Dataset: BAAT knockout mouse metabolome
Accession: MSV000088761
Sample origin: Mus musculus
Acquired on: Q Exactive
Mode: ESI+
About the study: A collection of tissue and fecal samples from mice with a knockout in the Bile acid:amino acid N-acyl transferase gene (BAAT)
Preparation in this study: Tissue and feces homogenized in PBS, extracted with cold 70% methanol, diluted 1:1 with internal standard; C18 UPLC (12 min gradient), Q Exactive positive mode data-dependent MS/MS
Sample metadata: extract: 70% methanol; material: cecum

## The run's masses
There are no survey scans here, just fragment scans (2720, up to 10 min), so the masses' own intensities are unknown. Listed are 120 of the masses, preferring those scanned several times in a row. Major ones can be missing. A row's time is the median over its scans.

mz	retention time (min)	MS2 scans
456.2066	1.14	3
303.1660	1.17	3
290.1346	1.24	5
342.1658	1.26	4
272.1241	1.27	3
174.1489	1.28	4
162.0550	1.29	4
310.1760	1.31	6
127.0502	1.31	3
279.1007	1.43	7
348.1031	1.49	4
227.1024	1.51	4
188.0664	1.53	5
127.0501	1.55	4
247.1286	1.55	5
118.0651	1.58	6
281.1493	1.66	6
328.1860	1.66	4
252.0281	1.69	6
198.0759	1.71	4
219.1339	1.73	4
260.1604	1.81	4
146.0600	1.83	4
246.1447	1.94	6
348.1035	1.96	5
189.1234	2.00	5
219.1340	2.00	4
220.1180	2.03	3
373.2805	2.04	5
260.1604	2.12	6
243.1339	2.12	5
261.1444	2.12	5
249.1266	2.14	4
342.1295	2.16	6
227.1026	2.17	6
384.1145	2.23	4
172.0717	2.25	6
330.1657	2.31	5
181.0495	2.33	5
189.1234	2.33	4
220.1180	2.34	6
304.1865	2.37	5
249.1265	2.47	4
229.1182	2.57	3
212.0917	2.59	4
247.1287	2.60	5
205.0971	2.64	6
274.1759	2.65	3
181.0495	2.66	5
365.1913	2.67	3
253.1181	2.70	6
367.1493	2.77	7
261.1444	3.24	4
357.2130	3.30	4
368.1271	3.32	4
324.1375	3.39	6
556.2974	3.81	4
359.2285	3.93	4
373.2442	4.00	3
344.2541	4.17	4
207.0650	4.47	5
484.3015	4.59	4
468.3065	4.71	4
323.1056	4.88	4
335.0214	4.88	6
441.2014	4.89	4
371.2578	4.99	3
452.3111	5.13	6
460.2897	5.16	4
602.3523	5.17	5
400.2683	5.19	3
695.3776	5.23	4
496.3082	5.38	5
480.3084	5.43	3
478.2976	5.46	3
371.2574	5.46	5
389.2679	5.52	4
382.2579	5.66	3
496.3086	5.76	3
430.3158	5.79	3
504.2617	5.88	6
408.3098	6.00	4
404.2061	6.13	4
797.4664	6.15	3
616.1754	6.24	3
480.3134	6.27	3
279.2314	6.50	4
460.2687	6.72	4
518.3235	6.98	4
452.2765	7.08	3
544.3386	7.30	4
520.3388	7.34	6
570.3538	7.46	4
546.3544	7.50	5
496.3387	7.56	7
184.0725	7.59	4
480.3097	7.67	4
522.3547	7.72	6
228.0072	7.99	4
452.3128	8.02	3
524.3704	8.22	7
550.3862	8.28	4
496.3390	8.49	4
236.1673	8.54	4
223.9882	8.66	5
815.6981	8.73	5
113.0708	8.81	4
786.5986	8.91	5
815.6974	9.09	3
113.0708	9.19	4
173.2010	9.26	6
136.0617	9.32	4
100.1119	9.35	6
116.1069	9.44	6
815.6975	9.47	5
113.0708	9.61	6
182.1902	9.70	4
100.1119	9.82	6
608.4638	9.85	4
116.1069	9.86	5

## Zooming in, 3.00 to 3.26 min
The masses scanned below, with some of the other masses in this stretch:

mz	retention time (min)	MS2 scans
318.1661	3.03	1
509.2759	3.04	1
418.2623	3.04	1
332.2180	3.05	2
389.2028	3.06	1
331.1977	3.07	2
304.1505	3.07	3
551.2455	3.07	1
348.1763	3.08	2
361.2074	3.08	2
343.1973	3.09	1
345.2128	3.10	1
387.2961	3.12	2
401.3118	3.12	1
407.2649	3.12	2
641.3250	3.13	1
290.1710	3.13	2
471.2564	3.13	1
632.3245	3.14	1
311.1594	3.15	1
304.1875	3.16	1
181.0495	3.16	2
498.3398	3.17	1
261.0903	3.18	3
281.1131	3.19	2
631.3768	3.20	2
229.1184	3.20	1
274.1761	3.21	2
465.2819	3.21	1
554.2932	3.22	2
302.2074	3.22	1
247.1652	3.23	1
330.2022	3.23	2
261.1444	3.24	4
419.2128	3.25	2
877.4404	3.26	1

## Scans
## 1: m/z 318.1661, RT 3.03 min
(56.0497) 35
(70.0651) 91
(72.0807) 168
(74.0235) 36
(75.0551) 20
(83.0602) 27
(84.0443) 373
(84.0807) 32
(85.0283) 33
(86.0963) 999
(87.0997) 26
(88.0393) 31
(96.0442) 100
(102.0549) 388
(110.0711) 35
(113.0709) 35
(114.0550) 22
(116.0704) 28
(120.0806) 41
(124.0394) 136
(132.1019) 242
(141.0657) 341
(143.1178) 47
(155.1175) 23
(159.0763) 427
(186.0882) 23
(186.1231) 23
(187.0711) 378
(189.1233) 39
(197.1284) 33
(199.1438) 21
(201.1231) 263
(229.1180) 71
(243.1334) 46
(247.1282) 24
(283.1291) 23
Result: [M+H]+ of C13H23N3O6; a weak lead is Gly-Glu-Leu, CC(C)CC(NC(=O)C(CCC(=O)O)NC(=O)CN)C(=O)O or something close to it. Likely class: Carboxylic acids and derivatives.
Peak assignments: m/z 243.1334 C11H19N2O4+; m/z 229.1180 C10H17N2O4+; m/z 201.1231 C9H17N2O3+; m/z 187.0711 C7H11N2O4+; m/z 159.0763 C6H11N2O3+; m/z 143.1178 C7H15N2O+; m/z 141.0657 C6H9N2O2+; m/z 132.1019 C6H14NO2+; m/z 124.0394 C6H6NO2+; m/z 120.0806 C8H10N+; m/z 102.0549 C4H8NO2+; m/z 96.0442 C5H6NO+; m/z 86.0963 C5H12N+; m/z 84.0443 C4H6NO+; m/z 72.0807 C4H10N+; m/z 70.0651 C4H8N+
Possible structures for C13H23N3O6 [M+H]+ (probability): Gly-Glu-Leu, CC(C)CC(NC(=O)C(CCC(=O)O)NC(=O)CN)C(=O)O (0.33); Gly-Glu-Ile, CCC(C)C(NC(=O)C(CCC(=O)O)NC(=O)CN)C(=O)O (0.09); other (0.58)

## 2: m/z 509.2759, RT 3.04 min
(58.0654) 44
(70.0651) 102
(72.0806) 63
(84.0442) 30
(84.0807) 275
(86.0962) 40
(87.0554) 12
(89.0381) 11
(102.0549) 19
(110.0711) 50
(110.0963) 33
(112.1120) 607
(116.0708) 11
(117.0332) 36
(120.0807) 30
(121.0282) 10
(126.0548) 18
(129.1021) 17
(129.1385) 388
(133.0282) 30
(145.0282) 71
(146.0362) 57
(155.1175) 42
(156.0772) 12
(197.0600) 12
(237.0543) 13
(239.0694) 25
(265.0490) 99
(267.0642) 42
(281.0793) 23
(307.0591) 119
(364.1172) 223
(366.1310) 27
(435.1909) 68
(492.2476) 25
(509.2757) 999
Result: Tentative composition C28H37N4O5+.
Peak assignments: m/z 509.2757 C28H37N4O5+ precursor; m/z 492.2476 C28H34N3O5+; m/z 435.1909 C25H27N2O5+; m/z 364.1172 C21H18NO5+; m/z 307.0591 C18H11O5+; m/z 267.0642 C16H11O4+; m/z 265.0490 C16H9O4+; m/z 239.0694 C15H11O3+; m/z 155.1175 C8H15N2O+; m/z 145.0282 C9H5O2+; m/z 133.0282 C8H5O2+; m/z 129.1385 C7H17N2+; m/z 120.0807 C8H10N+; m/z 117.0332 C8H5O+; m/z 112.1120 C7H14N+; m/z 110.0963 C7H12N+; m/z 110.0711 C5H8N3+; m/z 86.0962 C5H12N+; m/z 84.0807 C5H10N+; m/z 84.0442 C4H6NO+; m/z 72.0806 C4H10N+; m/z 70.0651 C4H8N+; m/z 58.0654 C3H8N+

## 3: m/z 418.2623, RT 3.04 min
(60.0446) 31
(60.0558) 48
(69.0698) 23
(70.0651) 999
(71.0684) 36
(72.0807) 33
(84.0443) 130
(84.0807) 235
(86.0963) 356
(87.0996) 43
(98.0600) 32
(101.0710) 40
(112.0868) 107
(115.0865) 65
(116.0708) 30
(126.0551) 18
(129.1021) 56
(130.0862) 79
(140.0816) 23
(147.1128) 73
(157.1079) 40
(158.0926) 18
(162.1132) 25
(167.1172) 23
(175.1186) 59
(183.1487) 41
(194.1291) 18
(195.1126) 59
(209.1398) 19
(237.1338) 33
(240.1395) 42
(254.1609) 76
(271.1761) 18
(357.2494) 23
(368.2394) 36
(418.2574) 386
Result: Tentative composition C21H40NO5S+. This spectrum alone may not be enough to confirm it.
Peak assignments: m/z 418.2574 C21H40NO5S+ precursor; m/z 130.0862 C6H12NO2+; m/z 86.0963 C5H12N+; m/z 84.0807 C5H10N+; m/z 84.0443 C4H6NO+; m/z 70.0651 C4H8N+

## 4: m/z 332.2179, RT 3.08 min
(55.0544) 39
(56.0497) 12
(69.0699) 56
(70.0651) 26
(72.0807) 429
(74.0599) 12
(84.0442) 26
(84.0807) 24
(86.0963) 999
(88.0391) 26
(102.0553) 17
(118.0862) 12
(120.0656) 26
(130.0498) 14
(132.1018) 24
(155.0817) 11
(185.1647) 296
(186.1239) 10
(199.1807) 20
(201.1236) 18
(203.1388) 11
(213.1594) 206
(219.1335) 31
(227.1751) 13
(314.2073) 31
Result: Likely formula C15H29N3O5 ([M+H]+, ion C15H30N3O5+). Likely class: Polypeptides.
Peak assignments: m/z 213.1594 C11H21N2O2+; m/z 185.1647 C10H21N2O+; m/z 86.0963 C5H12N+; m/z 72.0807 C4H10N+; m/z 69.0699 C5H9+
Possible structures for C15H29N3O5 [M+H]+ (probability): Ile-Ile-Ser, CCC(C)C(N)C(=O)NC(C(=O)NC(CO)C(=O)O)C(C)CC (0.09); Ile-Leu-Ser, CCC(C)C(N)C(=O)NC(CC(C)C)C(=O)NC(CO)C(=O)O (0.08); Leu-Ile-Ser, CCC(C)C(NC(=O)C(N)CC(C)C)C(=O)NC(CO)C(=O)O (0.07); Leu-Leu-Ser, CC(C)CC(N)C(=O)NC(CC(C)C)C(=O)NC(CO)C(=O)O (0.05); other (0.71)

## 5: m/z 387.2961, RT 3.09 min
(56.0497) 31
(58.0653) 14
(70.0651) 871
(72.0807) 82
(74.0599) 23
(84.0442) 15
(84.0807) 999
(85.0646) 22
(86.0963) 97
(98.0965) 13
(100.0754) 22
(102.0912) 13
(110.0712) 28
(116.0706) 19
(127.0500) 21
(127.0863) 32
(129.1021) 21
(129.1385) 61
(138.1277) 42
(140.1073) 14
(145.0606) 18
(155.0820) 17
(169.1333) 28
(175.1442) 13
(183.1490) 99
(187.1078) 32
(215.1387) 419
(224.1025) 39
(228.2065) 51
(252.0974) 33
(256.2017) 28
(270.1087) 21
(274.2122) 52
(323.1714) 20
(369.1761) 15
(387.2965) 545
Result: Likely formula C19H38N4O4 ([M+H]+, ion C19H39N4O4+).
Peak assignments: m/z 387.2965 C19H39N4O4+ precursor; m/z 274.2122 C13H28N3O3+; m/z 228.2065 C12H26N3O+; m/z 215.1387 C10H19N2O3+; m/z 183.1490 C10H19N2O+; m/z 138.1277 C9H16N+; m/z 129.1385 C7H17N2+; m/z 86.0963 C5H12N+; m/z 84.0807 C5H10N+; m/z 72.0807 C4H10N+; m/z 70.0651 C4H8N+
Possible structures for C19H38N4O4 [M+H]+ (probability): CCC(C)C(NC(=O)C(NC(=O)C(N)CCCCN(C)C)C(C)C)C(=O)O (in silico) (0.05); CC(C)CC(NC(=O)C(NC(=O)C(N)CCCCN(C)C)C(C)C)C(=O)O (in silico) (0.05); other (0.90)

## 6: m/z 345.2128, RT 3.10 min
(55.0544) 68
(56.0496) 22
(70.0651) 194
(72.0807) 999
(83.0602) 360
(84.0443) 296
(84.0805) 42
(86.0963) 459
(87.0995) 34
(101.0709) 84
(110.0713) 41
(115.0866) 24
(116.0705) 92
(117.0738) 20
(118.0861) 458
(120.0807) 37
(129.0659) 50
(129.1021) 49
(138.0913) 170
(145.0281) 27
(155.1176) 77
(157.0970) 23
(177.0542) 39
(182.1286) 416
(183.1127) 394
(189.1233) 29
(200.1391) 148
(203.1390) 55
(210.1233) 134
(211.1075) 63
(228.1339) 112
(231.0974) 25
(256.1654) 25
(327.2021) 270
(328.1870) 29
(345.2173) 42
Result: [M+H]+ of C15H28N4O5; a weak lead is Gln-Val-Val, CC(C)C(NC(=O)C(NC(=O)C(N)CCC(N)=O)C(C)C)C(=O)O or something close to it. Likely class: Polypeptides.
Peak assignments: m/z 327.2021 C15H27N4O4+; m/z 228.1339 C10H18N3O3+; m/z 211.1075 C10H15N2O3+; m/z 210.1233 C10H16N3O2+; m/z 203.1390 C9H19N2O3+; m/z 200.1391 C9H18N3O2+; m/z 183.1127 C9H15N2O2+; m/z 182.1286 C9H16N3O+; m/z 155.1176 C8H15N2O+; m/z 138.0913 C8H12NO+; m/z 129.1021 C6H13N2O+; m/z 129.0659 C5H9N2O2+; m/z 118.0861 C5H12NO2+; m/z 116.0705 C5H10NO2+; m/z 110.0713 C5H8N3+; m/z 101.0709 C4H9N2O+; m/z 86.0963 C5H12N+; m/z 84.0805 C5H10N+; m/z 84.0443 C4H6NO+; m/z 83.0602 C4H7N2+; m/z 72.0807 C4H10N+; m/z 70.0651 C4H8N+; m/z 55.0544 C4H7+
Possible structures for C15H28N4O5 [M+H]+ (probability): Gln-Val-Val, CC(C)C(NC(=O)C(NC(=O)C(N)CCC(N)=O)C(C)C)C(=O)O (0.39); other (0.61)

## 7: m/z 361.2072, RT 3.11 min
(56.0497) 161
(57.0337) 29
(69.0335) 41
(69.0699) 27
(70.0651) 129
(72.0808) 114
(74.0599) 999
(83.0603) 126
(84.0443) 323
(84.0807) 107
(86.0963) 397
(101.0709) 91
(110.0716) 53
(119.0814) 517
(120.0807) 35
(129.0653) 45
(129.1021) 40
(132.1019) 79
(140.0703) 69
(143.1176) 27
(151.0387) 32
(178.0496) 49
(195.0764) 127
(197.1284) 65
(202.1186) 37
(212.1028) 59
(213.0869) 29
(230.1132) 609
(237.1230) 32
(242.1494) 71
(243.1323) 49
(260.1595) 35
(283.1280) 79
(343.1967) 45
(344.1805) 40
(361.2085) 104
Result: Likely formula C15H28N4O6 ([M+H]+, ion C15H29N4O6+).
Peak assignments: m/z 361.2085 C15H29N4O6+ precursor; m/z 343.1967 C15H27N4O5+; m/z 283.1280 C13H19N2O5+; m/z 242.1494 C11H20N3O3+; m/z 230.1132 C9H16N3O4+; m/z 212.1028 C9H14N3O3+; m/z 197.1284 C10H17N2O2+; m/z 195.0764 C9H11N2O3+; m/z 178.0496 C9H8NO3+; m/z 140.0703 C7H10NO2+; m/z 132.1019 C6H14NO2+; m/z 129.1021 C6H13N2O+; m/z 129.0653 C5H9N2O2+; m/z 119.0814 C4H11N2O2+; m/z 110.0716 C5H8N3+; m/z 101.0709 C4H9N2O+; m/z 86.0963 C5H12N+; m/z 84.0807 C5H10N+; m/z 84.0443 C4H6NO+; m/z 83.0603 C4H7N2+; m/z 74.0599 C3H8NO+; m/z 72.0808 C4H10N+; m/z 70.0651 C4H8N+; m/z 69.0335 C4H5O+; m/z 56.0497 C3H6N+
Possible structures for C15H28N4O6 [M+H]+ (probability): Thr-Gln-Leu, CC(C)CC(NC(=O)C(CCC(N)=O)NC(=O)C(N)C(C)O)C(=O)O (0.17); Thr-Gln-Ile, CCC(C)C(NC(=O)C(CCC(N)=O)NC(=O)C(N)C(C)O)C(=O)O (0.09); other (0.74)

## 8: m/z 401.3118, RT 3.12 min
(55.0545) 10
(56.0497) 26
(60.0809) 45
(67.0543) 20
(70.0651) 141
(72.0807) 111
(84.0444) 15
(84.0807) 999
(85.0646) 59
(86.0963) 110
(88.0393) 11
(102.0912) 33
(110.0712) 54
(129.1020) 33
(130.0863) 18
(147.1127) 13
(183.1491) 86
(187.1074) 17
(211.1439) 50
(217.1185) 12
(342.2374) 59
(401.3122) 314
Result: Tentative composition C20H41N4O4+.
Peak assignments: m/z 401.3122 C20H41N4O4+ precursor; m/z 342.2374 C17H32N3O4+; m/z 211.1439 C11H19N2O2+; m/z 183.1491 C10H19N2O+; m/z 110.0712 C5H8N3+; m/z 86.0963 C5H12N+; m/z 85.0646 C5H9O+; m/z 84.0807 C5H10N+; m/z 72.0807 C4H10N+; m/z 70.0651 C4H8N+; m/z 60.0809 C3H10N+

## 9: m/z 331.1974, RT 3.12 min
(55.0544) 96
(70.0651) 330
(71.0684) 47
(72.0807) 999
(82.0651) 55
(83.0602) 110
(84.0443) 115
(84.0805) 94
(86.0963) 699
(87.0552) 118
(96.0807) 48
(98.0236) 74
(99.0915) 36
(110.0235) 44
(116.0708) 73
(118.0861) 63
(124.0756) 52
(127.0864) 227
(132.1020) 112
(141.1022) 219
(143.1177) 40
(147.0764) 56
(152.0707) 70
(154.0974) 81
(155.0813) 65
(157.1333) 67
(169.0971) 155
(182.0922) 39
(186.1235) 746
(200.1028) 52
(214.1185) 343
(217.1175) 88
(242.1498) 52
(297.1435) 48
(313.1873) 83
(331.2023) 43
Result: [M+H]+ of C14H26N4O5; a weak lead is Asn-Val-Val, CC(C)C(NC(=O)C(NC(=O)C(N)CC(N)=O)C(C)C)C(=O)O or something close to it. Likely class: Polypeptides.
Peak assignments: m/z 313.1873 C14H25N4O4+; m/z 242.1498 C11H20N3O3+; m/z 217.1175 C9H17N2O4+; m/z 214.1185 C9H16N3O3+; m/z 200.1028 C8H14N3O3+; m/z 186.1235 C8H16N3O2+; m/z 169.0971 C8H13N2O2+; m/z 157.1333 C8H17N2O+; m/z 155.0813 C7H11N2O2+; m/z 154.0974 C7H12N3O+; m/z 152.0707 C8H10NO2+; m/z 147.0764 C5H11N2O3+; m/z 143.1177 C7H15N2O+; m/z 141.1022 C7H13N2O+; m/z 132.1020 C6H14NO2+; m/z 127.0864 C6H11N2O+; m/z 124.0756 C7H10NO+; m/z 118.0861 C5H12NO2+; m/z 116.0708 C5H10NO2+; m/z 110.0235 C5H4NO2+; m/z 98.0236 C4H4NO2+; m/z 96.0807 C6H10N+; m/z 87.0552 C3H7N2O+; m/z 86.0963 C5H12N+; m/z 84.0805 C5H10N+; m/z 84.0443 C4H6NO+; m/z 83.0602 C4H7N2+; m/z 82.0651 C5H8N+; m/z 72.0807 C4H10N+; m/z 70.0651 C4H8N+; m/z 55.0544 C4H7+
Possible structures for C14H26N4O5 [M+H]+ (probability): Asn-Val-Val, CC(C)C(NC(=O)C(NC(=O)C(N)CC(N)=O)C(C)C)C(=O)O (0.37); other (0.63)

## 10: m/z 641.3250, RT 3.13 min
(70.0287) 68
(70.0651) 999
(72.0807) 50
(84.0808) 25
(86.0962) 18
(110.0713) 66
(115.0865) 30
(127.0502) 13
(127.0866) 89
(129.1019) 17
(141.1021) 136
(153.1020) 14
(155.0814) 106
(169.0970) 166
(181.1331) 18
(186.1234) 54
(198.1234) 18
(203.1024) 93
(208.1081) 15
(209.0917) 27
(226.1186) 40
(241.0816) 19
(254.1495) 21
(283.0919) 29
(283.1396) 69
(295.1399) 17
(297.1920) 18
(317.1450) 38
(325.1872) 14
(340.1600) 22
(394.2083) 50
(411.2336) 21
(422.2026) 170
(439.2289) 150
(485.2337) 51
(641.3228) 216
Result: Tentative composition C27H45N8O10+. This ion alone may not settle the call.
Peak assignments: m/z 641.3228 C27H45N8O10+ precursor; m/z 485.2337 C20H33N6O8+; m/z 203.1024 C8H15N2O4+; m/z 186.1234 C8H16N3O2+; m/z 169.0970 C8H13N2O2+; m/z 155.0814 C7H11N2O2+; m/z 141.1021 C7H13N2O+; m/z 127.0866 C6H11N2O+; m/z 110.0713 C5H8N3+; m/z 72.0807 C4H10N+; m/z 70.0651 C4H8N+; m/z 70.0287 C3H4NO+

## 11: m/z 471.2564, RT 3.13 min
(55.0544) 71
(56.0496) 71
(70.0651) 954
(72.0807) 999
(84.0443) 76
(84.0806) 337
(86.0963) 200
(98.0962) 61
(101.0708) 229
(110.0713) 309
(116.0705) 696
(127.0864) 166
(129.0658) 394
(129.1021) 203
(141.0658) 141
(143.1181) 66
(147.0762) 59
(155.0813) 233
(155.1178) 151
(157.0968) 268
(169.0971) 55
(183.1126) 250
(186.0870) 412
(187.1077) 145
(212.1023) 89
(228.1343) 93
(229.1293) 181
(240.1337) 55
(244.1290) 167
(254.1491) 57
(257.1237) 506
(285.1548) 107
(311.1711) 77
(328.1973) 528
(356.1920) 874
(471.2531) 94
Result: Likely formula C20H34N6O7 ([M+H]+, ion C20H35N6O7+).
Peak assignments: m/z 471.2531 C20H35N6O7+ precursor; m/z 356.1920 C15H26N5O5+; m/z 328.1973 C14H26N5O4+; m/z 311.1711 C14H23N4O4+; m/z 285.1548 C12H21N4O4+; m/z 257.1237 C10H17N4O4+; m/z 254.1491 C12H20N3O3+; m/z 244.1290 C10H18N3O4+; m/z 240.1337 C11H18N3O3+; m/z 229.1293 C9H17N4O3+; m/z 228.1343 C10H18N3O3+; m/z 212.1023 C9H14N3O3+; m/z 187.1077 C8H15N2O3+; m/z 186.0870 C7H12N3O3+; m/z 183.1126 C9H15N2O2+; m/z 169.0971 C8H13N2O2+; m/z 157.0968 C7H13N2O2+; m/z 155.1178 C8H15N2O+; m/z 155.0813 C7H11N2O2+; m/z 147.0762 C5H11N2O3+; m/z 143.1181 C7H15N2O+; m/z 141.0658 C6H9N2O2+; m/z 129.1021 C6H13N2O+; m/z 129.0658 C5H9N2O2+; m/z 127.0864 C6H11N2O+; m/z 116.0705 C5H10NO2+; m/z 110.0713 C5H8N3+; m/z 101.0708 C4H9N2O+; m/z 98.0962 C6H12N+; m/z 86.0963 C5H12N+; m/z 84.0806 C5H10N+; m/z 84.0443 C4H6NO+; m/z 72.0807 C4H10N+; m/z 70.0651 C4H8N+; m/z 56.0496 C3H6N+; m/z 55.0544 C4H7+

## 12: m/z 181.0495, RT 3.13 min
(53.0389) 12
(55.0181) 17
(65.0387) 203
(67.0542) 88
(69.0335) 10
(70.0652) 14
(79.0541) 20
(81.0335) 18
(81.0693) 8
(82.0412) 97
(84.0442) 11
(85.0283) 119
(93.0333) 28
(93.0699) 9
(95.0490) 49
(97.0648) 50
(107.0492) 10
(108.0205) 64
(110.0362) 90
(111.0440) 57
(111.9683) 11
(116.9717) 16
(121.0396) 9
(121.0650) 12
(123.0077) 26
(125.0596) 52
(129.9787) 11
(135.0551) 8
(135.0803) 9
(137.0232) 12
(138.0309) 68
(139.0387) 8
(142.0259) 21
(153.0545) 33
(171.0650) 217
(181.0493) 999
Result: Likely Syringic acid, COc1cc(C(=O)O)cc(OC)c1O (C9H10O5, [M+H-H2O]+). Likely class: Benzene and substituted derivatives.
Peak assignments: m/z 181.0493 C9H9O4+ precursor; m/z 153.0545 C8H9O3+; m/z 138.0309 C7H6O3+•; m/z 137.0232 C7H5O3+; m/z 125.0596 C7H9O2+; m/z 111.0440 C6H7O2+; m/z 110.0362 C6H6O2+•; m/z 108.0205 C6H4O2+•; m/z 107.0492 C7H7O+; m/z 97.0648 C6H9O+; m/z 95.0490 C6H7O+; m/z 93.0699 C7H9+; m/z 93.0333 C6H5O+; m/z 85.0283 C4H5O2+; m/z 81.0335 C5H5O+; m/z 79.0541 C6H7+; m/z 69.0335 C4H5O+; m/z 67.0542 C5H7+; m/z 65.0387 C5H5+; m/z 55.0181 C3H3O+; m/z 53.0389 C4H5+
Possible structures for C9H10O5 [M+H-H2O]+ (probability): Syringic acid, COc1cc(C(=O)O)cc(OC)c1O (0.73); 3-Hydroxy-4,5-dimethoxybenzoic acid, COc1cc(C(=O)O)cc(O)c1OC (0.05); other (0.22)

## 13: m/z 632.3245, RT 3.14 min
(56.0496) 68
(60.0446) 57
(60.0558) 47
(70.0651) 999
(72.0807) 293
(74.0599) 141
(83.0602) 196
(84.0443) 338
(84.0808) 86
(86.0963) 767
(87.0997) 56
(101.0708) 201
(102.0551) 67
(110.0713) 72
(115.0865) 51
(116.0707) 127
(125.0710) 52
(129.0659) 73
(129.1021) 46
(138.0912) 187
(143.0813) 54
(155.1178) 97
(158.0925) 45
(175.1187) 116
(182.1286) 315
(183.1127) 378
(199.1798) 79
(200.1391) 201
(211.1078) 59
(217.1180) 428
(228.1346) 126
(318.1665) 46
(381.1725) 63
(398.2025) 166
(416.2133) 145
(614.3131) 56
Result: Likely formula C26H45N7O11 ([M+H]+, ion C26H46N7O11+).
Peak assignments: m/z 614.3131 C26H44N7O10+; m/z 381.1725 C12H25N6O8+; m/z 228.1346 C10H18N3O3+; m/z 217.1180 C9H17N2O4+; m/z 211.1078 C10H15N2O3+; m/z 200.1391 C9H18N3O2+; m/z 199.1798 C11H23N2O+; m/z 183.1127 C9H15N2O2+; m/z 182.1286 C9H16N3O+; m/z 175.1187 C6H15N4O2+; m/z 158.0925 C6H12N3O2+; m/z 155.1178 C8H15N2O+; m/z 143.0813 C6H11N2O2+; m/z 138.0912 C8H12NO+; m/z 129.1021 C6H13N2O+; m/z 129.0659 C5H9N2O2+; m/z 125.0710 C6H9N2O+; m/z 116.0707 C5H10NO2+; m/z 115.0865 C5H11N2O+; m/z 110.0713 C5H8N3+; m/z 102.0551 C4H8NO2+; m/z 101.0708 C4H9N2O+; m/z 86.0963 C5H12N+; m/z 84.0808 C5H10N+; m/z 84.0443 C4H6NO+; m/z 83.0602 C4H7N2+; m/z 74.0599 C3H8NO+; m/z 72.0807 C4H10N+; m/z 70.0651 C4H8N+; m/z 60.0446 C2H6NO+; m/z 56.0496 C3H6N+
Possible structures for C26H45N7O11 [M+H]+ (probability): CC(C)C(NC(=O)C(N)CCC(N)=O)C(=O)NC(CO)C(=O)NC(C(=O)N1CCCC1C(=O)NC(C(=O)O)C(C)O)C(C)O (in silico) (0.15); other (0.85)

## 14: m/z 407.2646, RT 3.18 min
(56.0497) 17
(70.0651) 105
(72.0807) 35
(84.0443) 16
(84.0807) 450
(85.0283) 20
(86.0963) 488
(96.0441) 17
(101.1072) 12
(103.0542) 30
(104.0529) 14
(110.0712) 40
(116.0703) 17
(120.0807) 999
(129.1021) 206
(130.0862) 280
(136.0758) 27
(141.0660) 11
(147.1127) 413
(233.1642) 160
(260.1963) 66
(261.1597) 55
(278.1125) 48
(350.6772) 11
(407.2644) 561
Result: [M+H]+ of C21H34N4O4; a weak lead is phenylalanylleucyllysine, CC(C)CC(NC(=O)C(N)Cc1ccccc1)C(=O)NC(CCCCN)C(=O)O or something close to it.
Peak assignments: m/z 407.2644 C21H35N4O4+ precursor; m/z 278.1125 C13H16N3O4+; m/z 261.1597 C15H21N2O2+; m/z 260.1963 C12H26N3O3+; m/z 233.1642 C14H21N2O+; m/z 147.1127 C6H15N2O2+; m/z 130.0862 C6H12NO2+; m/z 129.1021 C6H13N2O+; m/z 120.0807 C8H10N+; m/z 110.0712 C5H8N3+; m/z 86.0963 C5H12N+; m/z 84.0807 C5H10N+; m/z 70.0651 C4H8N+

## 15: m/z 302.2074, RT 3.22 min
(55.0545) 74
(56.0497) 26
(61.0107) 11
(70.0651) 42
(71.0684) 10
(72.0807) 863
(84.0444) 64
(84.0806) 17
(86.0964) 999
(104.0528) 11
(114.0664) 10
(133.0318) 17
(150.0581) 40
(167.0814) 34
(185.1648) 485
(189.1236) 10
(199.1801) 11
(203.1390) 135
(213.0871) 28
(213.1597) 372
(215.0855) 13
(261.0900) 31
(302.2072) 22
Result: [M+H]+ of C14H27N3O4; a weak lead is Ile-Val-Ala, CCC(C)C(N)C(=O)NC(C(=O)NC(C)C(=O)O)C(C)C or something close to it. Likely class: Polypeptides.
Peak assignments: m/z 302.2072 C14H28N3O4+ precursor; m/z 213.1597 C11H21N2O2+; m/z 203.1390 C9H19N2O3+; m/z 185.1648 C10H21N2O+; m/z 86.0964 C5H12N+; m/z 84.0444 C4H6NO+; m/z 72.0807 C4H10N+; m/z 70.0651 C4H8N+; m/z 55.0545 C4H7+
Possible structures for C14H27N3O4 [M+H]+ (probability): Ile-Val-Ala, CCC(C)C(N)C(=O)NC(C(=O)NC(C)C(=O)O)C(C)C (0.24); Val-Ile-Ala, CCC(C)C(NC(=O)C(N)C(C)C)C(=O)NC(C)C(=O)O (0.04); Leu-Val-Ala, CC(C)CC(N)C(=O)NC(C(=O)NC(C)C(=O)O)C(C)C (0.03); other (0.69)

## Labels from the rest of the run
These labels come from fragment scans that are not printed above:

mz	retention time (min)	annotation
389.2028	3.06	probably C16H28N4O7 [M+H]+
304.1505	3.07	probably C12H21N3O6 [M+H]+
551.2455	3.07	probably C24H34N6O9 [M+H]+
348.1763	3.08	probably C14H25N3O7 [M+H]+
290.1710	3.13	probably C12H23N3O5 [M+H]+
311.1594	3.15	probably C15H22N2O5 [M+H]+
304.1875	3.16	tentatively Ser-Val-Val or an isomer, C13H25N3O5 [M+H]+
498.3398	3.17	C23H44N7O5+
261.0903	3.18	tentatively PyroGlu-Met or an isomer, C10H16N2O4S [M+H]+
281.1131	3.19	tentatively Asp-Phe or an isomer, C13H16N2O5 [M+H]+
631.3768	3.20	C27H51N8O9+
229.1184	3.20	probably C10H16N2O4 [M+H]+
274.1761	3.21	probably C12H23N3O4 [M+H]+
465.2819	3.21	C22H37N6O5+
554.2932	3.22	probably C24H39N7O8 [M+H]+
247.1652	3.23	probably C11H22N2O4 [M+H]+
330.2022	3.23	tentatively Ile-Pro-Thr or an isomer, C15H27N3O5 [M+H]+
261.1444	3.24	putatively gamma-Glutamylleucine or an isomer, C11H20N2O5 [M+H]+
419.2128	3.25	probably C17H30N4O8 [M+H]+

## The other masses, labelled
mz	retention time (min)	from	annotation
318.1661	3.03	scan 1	tentatively Gly-Glu-Leu or an isomer, C13H23N3O6 [M+H]+
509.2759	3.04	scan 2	tentatively C28H37N4O5+
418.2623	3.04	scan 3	tentatively C21H40NO5S+
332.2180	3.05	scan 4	probably C15H29N3O5 [M+H]+
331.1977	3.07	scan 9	tentatively Asn-Val-Val or an isomer, C14H26N4O5 [M+H]+
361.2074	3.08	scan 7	probably C15H28N4O6 [M+H]+
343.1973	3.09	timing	probably [M+H-H2O]+ of the molecule that gives 361.2074 (C15H28N4O6)
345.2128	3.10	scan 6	tentatively Gln-Val-Val or an isomer, C15H28N4O5 [M+H]+
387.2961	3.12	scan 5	probably C19H38N4O4 [M+H]+
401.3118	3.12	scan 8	tentatively C20H41N4O4+
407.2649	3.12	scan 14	tentatively phenylalanylleucyllysine or an isomer, C21H34N4O4 [M+H]+
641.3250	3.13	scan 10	tentatively C27H45N8O10+
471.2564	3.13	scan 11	probably C20H34N6O7 [M+H]+
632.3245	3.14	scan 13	probably C26H45N7O11 [M+H]+
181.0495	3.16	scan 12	likely Syringic acid, C9H10O5 [M+H-H2O]+
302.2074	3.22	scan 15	tentatively Ile-Val-Ala or an isomer, C14H27N3O4 [M+H]+
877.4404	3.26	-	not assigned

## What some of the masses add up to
- At 3.08 min, 2 masses probably come from one molecule, C15H28N4O6: 361.2074 [M+H]+ and 343.1973 [M+H-H2O]+.